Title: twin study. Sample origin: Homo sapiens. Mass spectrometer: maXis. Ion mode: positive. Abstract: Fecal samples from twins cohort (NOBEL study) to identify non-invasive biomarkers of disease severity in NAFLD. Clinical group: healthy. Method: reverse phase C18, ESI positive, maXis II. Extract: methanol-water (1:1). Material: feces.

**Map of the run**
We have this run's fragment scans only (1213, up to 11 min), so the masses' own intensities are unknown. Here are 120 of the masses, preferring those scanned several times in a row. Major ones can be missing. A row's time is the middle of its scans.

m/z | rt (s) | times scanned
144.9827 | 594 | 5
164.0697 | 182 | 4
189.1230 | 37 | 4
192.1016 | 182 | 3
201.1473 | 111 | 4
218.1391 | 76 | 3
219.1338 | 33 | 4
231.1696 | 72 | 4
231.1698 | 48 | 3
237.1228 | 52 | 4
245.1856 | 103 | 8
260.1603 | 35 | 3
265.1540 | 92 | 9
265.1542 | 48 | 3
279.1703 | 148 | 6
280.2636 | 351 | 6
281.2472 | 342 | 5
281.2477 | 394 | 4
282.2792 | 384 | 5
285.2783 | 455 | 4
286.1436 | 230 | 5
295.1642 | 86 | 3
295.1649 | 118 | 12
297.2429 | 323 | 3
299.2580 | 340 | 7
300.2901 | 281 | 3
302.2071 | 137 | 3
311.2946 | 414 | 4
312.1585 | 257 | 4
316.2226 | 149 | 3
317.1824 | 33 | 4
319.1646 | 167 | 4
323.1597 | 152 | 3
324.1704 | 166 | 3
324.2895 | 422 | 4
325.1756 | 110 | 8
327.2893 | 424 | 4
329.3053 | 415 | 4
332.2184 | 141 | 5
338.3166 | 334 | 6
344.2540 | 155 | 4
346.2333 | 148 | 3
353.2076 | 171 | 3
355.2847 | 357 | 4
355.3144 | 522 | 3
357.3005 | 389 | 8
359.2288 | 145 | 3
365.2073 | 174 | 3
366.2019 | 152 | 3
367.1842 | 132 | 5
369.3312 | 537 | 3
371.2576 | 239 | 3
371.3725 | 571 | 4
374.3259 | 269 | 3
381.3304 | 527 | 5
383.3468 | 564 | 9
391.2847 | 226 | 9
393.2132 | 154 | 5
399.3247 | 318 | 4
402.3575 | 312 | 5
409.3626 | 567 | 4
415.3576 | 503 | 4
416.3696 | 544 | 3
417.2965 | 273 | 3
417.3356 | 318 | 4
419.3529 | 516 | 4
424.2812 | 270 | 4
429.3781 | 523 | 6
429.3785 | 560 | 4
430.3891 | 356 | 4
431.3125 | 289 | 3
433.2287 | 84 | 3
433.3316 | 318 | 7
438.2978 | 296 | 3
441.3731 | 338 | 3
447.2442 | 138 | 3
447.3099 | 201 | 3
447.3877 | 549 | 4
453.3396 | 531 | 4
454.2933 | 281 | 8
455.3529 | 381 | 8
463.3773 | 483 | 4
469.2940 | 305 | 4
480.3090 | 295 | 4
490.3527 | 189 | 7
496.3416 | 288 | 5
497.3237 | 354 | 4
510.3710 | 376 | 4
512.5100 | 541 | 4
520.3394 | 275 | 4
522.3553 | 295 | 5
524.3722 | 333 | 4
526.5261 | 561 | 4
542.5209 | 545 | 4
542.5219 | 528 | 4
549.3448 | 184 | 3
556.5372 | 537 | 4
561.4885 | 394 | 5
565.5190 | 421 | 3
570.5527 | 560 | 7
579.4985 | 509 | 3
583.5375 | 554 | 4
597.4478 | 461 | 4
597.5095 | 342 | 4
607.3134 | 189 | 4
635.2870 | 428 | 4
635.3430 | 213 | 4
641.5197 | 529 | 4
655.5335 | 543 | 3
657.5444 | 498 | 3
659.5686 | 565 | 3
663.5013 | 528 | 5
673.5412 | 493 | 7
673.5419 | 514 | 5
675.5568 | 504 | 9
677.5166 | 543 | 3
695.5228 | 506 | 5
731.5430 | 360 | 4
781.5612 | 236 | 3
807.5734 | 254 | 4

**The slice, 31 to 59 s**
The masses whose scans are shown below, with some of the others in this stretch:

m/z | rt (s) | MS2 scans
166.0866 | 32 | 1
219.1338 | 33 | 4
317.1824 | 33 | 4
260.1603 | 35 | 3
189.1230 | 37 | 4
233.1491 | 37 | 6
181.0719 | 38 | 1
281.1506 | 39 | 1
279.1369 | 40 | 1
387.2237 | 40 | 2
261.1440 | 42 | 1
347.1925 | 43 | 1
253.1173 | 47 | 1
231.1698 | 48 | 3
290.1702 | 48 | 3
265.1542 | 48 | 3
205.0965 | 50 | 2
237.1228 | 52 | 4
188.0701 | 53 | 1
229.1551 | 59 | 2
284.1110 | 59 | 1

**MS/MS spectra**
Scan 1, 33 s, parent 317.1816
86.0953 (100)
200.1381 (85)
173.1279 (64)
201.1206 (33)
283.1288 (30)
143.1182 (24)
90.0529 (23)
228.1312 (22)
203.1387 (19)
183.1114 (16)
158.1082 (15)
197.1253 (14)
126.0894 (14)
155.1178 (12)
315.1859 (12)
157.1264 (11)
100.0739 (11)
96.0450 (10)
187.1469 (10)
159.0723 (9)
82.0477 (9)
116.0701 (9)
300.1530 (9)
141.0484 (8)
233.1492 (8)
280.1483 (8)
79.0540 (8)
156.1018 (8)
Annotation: Ion formula probably C13H25N4O5+.
Structure candidates for C13H24N4O5 [M+H]+, most likely first:
CCC(C)C(NC(=O)CNC(=O)CN)C(=O)NC(C)C(=O)O: 17%
Leu-Asn-Ala, CC(C)CC(N)C(=O)NC(CC(N)=O)C(=O)NC(C)C(=O)O: 9%
CC(C)CC(NC(=O)CNC(=O)CN)C(=O)NC(C)C(=O)O: 6%
Asn-Ile-Ala, CCC(C)C(NC(=O)C(N)CC(N)=O)C(=O)NC(C)C(=O)O: 6%
none of these: 62%
Peak formulas, by exact mass:
300.1530: C13H22N3O5+
233.1492: C10H21N2O4+
203.1387: C9H19N2O3+
200.1381: C9H18N3O2+
183.1114: C9H15N2O2+
173.1279: C8H17N2O2+
156.1018: C8H14NO2+
155.1178: C8H15N2O+
116.0701: C5H10NO2+
86.0953: C5H12N+
79.0540: C6H7+

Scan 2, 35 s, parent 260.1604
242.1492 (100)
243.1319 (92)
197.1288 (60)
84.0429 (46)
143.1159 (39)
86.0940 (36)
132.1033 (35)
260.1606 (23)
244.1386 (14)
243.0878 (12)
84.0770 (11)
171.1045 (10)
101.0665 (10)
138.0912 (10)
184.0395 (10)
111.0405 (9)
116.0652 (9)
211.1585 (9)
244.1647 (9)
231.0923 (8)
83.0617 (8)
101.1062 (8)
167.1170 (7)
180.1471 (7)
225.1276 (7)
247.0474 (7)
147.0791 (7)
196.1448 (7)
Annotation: Composition C11H22N3O4+; not identified further. This scan alone may not settle the call.

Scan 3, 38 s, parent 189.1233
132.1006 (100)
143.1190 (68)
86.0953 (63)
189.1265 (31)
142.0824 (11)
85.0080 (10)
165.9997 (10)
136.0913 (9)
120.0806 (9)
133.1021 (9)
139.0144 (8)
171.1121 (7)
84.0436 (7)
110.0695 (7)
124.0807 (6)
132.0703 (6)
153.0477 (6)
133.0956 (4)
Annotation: Ion C8H17N2O3+, likely [M+H]+ of C8H16N2O3; structure open. Class: Carboxylic acids and derivatives. This scan alone may not settle the call.
Peak formulas, by exact mass:
171.1121: C8H15N2O2+
132.1006: C6H14NO2+
86.0953: C5H12N+
84.0436: C4H6NO+

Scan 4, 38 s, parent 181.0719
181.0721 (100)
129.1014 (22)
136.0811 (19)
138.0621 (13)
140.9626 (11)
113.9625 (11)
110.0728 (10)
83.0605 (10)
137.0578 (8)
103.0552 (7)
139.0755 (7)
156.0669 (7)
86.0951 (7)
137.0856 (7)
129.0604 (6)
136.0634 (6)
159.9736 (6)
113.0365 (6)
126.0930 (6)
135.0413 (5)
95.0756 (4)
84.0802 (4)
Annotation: Ion formula probably C7H9N4O2+.

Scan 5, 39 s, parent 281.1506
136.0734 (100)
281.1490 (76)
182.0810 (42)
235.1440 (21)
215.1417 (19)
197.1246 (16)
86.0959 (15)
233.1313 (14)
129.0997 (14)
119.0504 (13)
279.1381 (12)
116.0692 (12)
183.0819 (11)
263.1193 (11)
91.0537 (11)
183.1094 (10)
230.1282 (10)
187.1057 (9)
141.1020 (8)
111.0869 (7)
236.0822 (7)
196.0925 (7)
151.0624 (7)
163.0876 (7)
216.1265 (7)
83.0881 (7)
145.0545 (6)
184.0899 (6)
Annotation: Composition C14H21N2O4+; not identified further. This scan alone may not settle the call.

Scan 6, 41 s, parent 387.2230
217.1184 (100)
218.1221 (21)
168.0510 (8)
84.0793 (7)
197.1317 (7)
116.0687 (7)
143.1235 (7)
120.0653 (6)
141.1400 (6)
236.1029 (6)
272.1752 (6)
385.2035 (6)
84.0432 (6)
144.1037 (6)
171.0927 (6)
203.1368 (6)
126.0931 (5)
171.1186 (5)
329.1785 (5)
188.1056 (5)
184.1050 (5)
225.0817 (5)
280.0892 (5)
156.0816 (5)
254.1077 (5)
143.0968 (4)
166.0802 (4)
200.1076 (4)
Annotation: By mass alone: 120.0653 C4H10NO3+, 84.0432 C4H6NO+. Formula: undetermined. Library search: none.

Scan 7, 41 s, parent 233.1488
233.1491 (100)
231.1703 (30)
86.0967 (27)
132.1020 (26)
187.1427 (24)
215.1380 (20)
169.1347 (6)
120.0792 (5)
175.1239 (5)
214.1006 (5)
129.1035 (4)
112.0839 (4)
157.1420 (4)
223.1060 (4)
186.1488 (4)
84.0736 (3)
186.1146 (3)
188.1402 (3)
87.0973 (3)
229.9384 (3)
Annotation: Ion C10H21N2O4+, likely [M+H]+ of C10H20N2O4; structure open. Class: Carboxylic acids and derivatives.
Structure candidates for C10H20N2O4 [M+H]+, most likely first:
Threonylleucine, CC(C)CC(NC(=O)C(N)C(C)O)C(=O)O: 9%
2-[(3-amino-2-hydroxybutanoyl)amino]-4-methylpentanoic acid, CC(C)CC(NC(=O)C(O)C(C)N)C(=O)O: 8%
none of these: 83%
Peak formulas, by exact mass:
233.1491: precursor
215.1380: C10H19N2O3+
187.1427: C9H19N2O2+
132.1020: C6H14NO2+
86.0967: C5H12N+

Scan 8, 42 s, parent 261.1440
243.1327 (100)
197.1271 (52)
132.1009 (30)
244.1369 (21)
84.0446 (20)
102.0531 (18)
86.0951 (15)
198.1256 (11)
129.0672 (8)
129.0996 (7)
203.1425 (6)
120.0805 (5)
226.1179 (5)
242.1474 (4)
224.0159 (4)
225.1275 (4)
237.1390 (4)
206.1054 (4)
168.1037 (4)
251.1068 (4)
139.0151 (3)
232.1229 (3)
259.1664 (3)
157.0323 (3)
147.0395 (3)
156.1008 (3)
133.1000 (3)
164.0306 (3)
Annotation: Ion C11H21N2O5+, likely [M+H]+ of C11H20N2O5; structure open. Class: Carboxylic acids and derivatives. This scan alone may not settle the call.
Structure candidates for C11H20N2O5 [M+H]+, most likely first:
glutamylisoleucine, CCC(C)C(NC(=O)C(N)CCC(=O)O)C(=O)O: 6%
Glu-Leu, CC(C)CC(NC(=O)C(N)CCC(=O)O)C(=O)O: 5%
gamma-Glutamylleucine, CC(C)CC(NC(=O)CCC(N)C(=O)O)C(=O)O: 3%
none of these: 86%
Peak formulas, by exact mass:
243.1327: C11H19N2O4+
197.1271: C10H17N2O2+
132.1009: C6H14NO2+
120.0805: C8H10N+
86.0951: C5H12N+
84.0446: C4H6NO+

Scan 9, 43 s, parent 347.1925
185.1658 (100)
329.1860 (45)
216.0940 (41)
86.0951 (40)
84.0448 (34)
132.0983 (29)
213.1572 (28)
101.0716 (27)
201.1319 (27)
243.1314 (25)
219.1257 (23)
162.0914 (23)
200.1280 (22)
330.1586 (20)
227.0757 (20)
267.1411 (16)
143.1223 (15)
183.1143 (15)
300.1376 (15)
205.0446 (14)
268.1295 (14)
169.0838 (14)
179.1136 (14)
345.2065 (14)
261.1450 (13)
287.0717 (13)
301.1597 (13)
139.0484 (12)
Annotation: Ion formula probably C14H27N4O6+. The call may need more than this one scan.

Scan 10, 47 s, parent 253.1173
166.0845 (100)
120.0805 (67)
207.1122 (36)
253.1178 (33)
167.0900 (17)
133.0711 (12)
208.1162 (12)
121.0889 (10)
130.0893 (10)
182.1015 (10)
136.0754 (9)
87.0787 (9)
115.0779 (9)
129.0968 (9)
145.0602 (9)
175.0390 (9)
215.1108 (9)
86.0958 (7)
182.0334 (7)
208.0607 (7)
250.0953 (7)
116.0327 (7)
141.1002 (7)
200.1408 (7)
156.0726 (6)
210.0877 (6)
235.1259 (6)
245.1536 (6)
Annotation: Ion C12H17N2O4+, likely [M+H]+ of C12H16N2O4; structure open. Class: Carboxylic acids and derivatives.
Structure candidates for C12H16N2O4 [M+H]+, most likely first:
Ser-phe, NC(CO)C(=O)NC(Cc1ccccc1)C(=O)O: 20%
none of these: 80%
Peak formulas, by exact mass:
253.1178: precursor
207.1122: C11H15N2O2+
175.0390: C10H7O3+
166.0845: C9H12NO2+
145.0602: C5H9N2O3+
136.0754: C8H10NO+
121.0889: C8H11N+•
120.0805: C8H10N+
116.0327: C4H6NO3+
86.0958: C5H12N+

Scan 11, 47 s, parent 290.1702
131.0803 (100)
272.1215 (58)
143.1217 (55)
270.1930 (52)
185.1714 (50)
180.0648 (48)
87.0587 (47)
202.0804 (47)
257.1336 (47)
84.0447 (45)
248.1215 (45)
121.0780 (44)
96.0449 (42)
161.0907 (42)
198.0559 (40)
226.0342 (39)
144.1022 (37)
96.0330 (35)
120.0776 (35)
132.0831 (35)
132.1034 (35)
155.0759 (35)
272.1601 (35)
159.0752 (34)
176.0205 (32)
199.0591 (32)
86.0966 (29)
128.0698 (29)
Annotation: Ion formula probably C12H24N3O5+.

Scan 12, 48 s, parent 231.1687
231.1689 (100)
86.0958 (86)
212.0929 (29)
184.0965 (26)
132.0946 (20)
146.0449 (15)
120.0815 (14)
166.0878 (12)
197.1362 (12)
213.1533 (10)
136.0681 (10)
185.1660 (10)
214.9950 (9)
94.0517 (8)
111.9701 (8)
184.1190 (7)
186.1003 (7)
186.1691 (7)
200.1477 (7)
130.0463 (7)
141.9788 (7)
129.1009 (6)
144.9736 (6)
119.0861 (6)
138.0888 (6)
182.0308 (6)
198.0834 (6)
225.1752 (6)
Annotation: Composition C11H23N2O3+; not identified further. This scan alone may not settle the call.

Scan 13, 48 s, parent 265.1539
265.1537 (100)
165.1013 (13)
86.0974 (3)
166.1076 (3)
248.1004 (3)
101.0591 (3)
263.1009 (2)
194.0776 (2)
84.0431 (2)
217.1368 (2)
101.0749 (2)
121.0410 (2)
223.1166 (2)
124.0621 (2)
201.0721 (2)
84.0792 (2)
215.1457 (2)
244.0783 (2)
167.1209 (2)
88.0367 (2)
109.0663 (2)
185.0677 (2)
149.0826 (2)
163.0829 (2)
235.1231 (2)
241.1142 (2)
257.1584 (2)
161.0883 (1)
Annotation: Ion formula probably C14H21N2O3+.

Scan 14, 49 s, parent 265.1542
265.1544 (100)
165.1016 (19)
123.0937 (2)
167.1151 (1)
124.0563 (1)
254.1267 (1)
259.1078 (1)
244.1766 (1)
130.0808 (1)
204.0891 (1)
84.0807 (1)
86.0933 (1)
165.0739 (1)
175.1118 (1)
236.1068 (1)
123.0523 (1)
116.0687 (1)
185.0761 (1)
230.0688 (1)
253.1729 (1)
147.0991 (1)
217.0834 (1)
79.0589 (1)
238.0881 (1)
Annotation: Ion formula probably C14H21N2O3+.
Peak formulas, by exact mass:
265.1544: precursor
175.1118: C12H15O+
165.1016: C9H13N2O+
84.0807: C5H10N+

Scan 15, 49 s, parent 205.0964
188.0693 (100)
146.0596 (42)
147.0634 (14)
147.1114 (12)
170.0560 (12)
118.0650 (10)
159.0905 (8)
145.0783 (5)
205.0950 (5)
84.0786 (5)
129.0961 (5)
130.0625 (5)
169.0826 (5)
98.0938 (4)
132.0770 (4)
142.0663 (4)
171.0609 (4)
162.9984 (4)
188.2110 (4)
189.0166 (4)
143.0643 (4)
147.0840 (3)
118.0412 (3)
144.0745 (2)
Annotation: Likely Tryptophan, NC(Cc1c[nH]c2ccccc12)C(=O)O (C11H12N2O2, [M+H]+). Class: Indoles and derivatives. This scan alone may not settle the call.
Structure candidates for C11H12N2O2 [M+H]+, most likely first:
Tryptophan, NC(Cc1c[nH]c2ccccc12)C(=O)O: 81%
none of these: 19%
Peak formulas, by exact mass:
205.0950: precursor
188.0693: C11H10NO2+
159.0905: C10H11N2+ tryptophan immonium
146.0596: C9H8NO+
118.0650: C8H8N+

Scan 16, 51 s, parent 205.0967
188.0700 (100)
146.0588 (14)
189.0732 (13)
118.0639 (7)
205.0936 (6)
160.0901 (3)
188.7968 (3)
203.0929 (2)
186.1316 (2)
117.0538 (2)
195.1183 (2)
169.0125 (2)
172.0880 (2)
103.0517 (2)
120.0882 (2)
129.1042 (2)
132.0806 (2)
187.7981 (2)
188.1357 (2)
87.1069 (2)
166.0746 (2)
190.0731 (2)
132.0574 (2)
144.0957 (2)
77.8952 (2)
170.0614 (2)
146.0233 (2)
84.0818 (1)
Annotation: Likely Tryptophan, NC(Cc1c[nH]c2ccccc12)C(=O)O (C11H12N2O2, [M+H]+). Class: Indoles and derivatives. This scan alone may not settle the call.
Structure candidates for C11H12N2O2 [M+H]+, most likely first:
Tryptophan, NC(Cc1c[nH]c2ccccc12)C(=O)O: 72%
none of these: 28%
Peak formulas, by exact mass:
188.0700: C11H10NO2+
146.0588: C9H8NO+
118.0639: C8H8N+

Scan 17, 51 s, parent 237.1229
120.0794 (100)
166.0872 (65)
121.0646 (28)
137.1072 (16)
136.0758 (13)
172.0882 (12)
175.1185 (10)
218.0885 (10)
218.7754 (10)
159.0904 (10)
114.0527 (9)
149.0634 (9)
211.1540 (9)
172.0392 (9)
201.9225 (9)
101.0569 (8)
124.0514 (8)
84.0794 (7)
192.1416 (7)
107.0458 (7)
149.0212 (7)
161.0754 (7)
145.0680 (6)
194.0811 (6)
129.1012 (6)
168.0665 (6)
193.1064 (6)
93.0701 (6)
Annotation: Tentatively Ala-phe, CC(N)C(=O)NC(Cc1ccccc1)C(=O)O or a related isomer (C12H16N2O3, [M+H]+). Class: Carboxylic acids and derivatives.
Structure candidates for C12H16N2O3 [M+H]+, most likely first:
Ala-phe, CC(N)C(=O)NC(Cc1ccccc1)C(=O)O: 44%
beta-Ala-Phe, NCCC(=O)NC(Cc1ccccc1)C(=O)O: 17%
none of these: 39%
Peak formulas, by exact mass:
194.0811: C10H12NO3+
159.0904: C10H11N2+
137.1072: C8H13N2+
136.0758: C8H10NO+
129.1012: C6H13N2O+
121.0646: C8H9O+
120.0794: C8H10N+
93.0701: C7H9+
84.0794: C5H10N+

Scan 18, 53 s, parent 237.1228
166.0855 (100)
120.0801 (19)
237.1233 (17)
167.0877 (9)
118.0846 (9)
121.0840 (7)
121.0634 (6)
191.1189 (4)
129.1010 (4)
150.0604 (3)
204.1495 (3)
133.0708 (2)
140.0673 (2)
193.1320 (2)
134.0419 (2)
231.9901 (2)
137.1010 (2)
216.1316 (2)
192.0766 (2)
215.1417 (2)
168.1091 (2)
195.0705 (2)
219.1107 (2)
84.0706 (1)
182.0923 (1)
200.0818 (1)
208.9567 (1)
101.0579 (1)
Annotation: Ion C12H17N2O3+, likely [M+H]+ of C12H16N2O3; structure open. Class: Carboxylic acids and derivatives.
Structure candidates for C12H16N2O3 [M+H]+, most likely first:
Ala-phe, CC(N)C(=O)NC(Cc1ccccc1)C(=O)O: 9%
beta-Ala-Phe, NCCC(=O)NC(Cc1ccccc1)C(=O)O: 6%
none of these: 85%
Peak formulas, by exact mass:
237.1233: precursor
166.0855: C9H12NO2+
121.0634: C8H9O+
120.0801: C8H10N+

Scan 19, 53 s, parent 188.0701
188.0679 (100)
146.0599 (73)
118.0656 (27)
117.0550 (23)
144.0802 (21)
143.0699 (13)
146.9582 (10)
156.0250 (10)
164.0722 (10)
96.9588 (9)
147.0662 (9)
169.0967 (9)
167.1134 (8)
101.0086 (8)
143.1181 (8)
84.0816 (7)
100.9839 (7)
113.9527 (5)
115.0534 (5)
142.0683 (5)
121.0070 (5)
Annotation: Elutes with scan 15, and the two masses fit one molecule, C11H12N2O2, as [M+H]+ there and [M+H-NH3]+ here. Going by this scan only: Losses from the precursor: C2H2O to 146.0599, CO2 to 144.0802. By mass alone: 144.0802 C10H10N+, 117.0550 C5H9O3+, 115.0534 C9H7+. Formula: undetermined. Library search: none.

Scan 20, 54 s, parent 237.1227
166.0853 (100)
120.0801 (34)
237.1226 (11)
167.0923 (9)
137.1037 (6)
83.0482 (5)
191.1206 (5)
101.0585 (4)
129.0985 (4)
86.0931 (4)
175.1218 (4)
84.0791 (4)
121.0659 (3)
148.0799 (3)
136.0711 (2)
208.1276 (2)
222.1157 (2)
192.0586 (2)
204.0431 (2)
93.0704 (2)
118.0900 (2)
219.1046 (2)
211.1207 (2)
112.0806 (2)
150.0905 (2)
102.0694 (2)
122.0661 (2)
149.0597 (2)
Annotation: Ion C12H17N2O3+, likely [M+H]+ of C12H16N2O3; structure open. Class: Carboxylic acids and derivatives.
Structure candidates for C12H16N2O3 [M+H]+, most likely first:
Ala-phe, CC(N)C(=O)NC(Cc1ccccc1)C(=O)O: 26%
beta-Ala-Phe, NCCC(=O)NC(Cc1ccccc1)C(=O)O: 5%
2-[[2-(methylamino)acetyl]amino]-3-phenylpropanoic acid, CNCC(=O)NC(Cc1ccccc1)C(=O)O (in silico): 3%
none of these: 66%
Peak formulas, by exact mass:
237.1226: precursor
175.1218: C11H15N2+
166.0853: C9H12NO2+
120.0801: C8H10N+
101.0585: C5H9O2+
83.0482: C5H7O+

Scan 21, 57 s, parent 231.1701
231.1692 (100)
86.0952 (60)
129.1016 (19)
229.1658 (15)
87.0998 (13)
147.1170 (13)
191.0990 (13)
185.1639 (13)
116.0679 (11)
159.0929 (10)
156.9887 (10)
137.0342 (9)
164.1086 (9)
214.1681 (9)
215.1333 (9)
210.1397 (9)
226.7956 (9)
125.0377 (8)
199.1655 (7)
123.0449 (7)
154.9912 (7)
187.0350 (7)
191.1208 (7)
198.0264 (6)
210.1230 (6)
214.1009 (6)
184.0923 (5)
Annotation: Ion C11H23N2O3+, likely [M+H]+ of C11H22N2O3; structure open.

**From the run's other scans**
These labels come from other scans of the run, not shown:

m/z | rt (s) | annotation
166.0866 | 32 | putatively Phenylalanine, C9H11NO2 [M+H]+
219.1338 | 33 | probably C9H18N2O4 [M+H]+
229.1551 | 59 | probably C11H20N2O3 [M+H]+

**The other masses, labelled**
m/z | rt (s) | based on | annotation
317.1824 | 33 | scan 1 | tentatively C13H25N4O5+
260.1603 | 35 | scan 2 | probably C11H22N3O4+
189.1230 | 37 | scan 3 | probably C8H16N2O3 [M+H]+
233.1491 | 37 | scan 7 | probably C10H20N2O4 [M+H]+
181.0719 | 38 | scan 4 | tentatively C7H9N4O2+
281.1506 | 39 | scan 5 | probably C14H21N2O4+
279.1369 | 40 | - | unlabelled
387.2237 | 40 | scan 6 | unlabelled
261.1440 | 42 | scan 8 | probably C11H20N2O5 [M+H]+
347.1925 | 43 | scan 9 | tentatively C14H27N4O6+
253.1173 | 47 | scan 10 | probably C12H16N2O4 [M+H]+
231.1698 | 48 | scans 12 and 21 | probably C11H22N2O3 [M+H]+
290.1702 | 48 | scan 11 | tentatively C12H24N3O5+
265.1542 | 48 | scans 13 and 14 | tentatively C14H21N2O3+
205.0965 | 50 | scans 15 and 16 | likely Tryptophan, C11H12N2O2 [M+H]+
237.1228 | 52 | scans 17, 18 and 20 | tentatively Ala-phe or an isomer, C12H16N2O3 [M+H]+
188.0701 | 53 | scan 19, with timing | probably [M+H-NH3]+ of the molecule that gives 205.0965 (likely Tryptophan)
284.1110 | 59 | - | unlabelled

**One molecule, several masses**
- At 50 s, 2 masses probably come from one molecule, likely Tryptophan (C11H12N2O2): 205.0965 [M+H]+ and 188.0701 [M+H-NH3]+.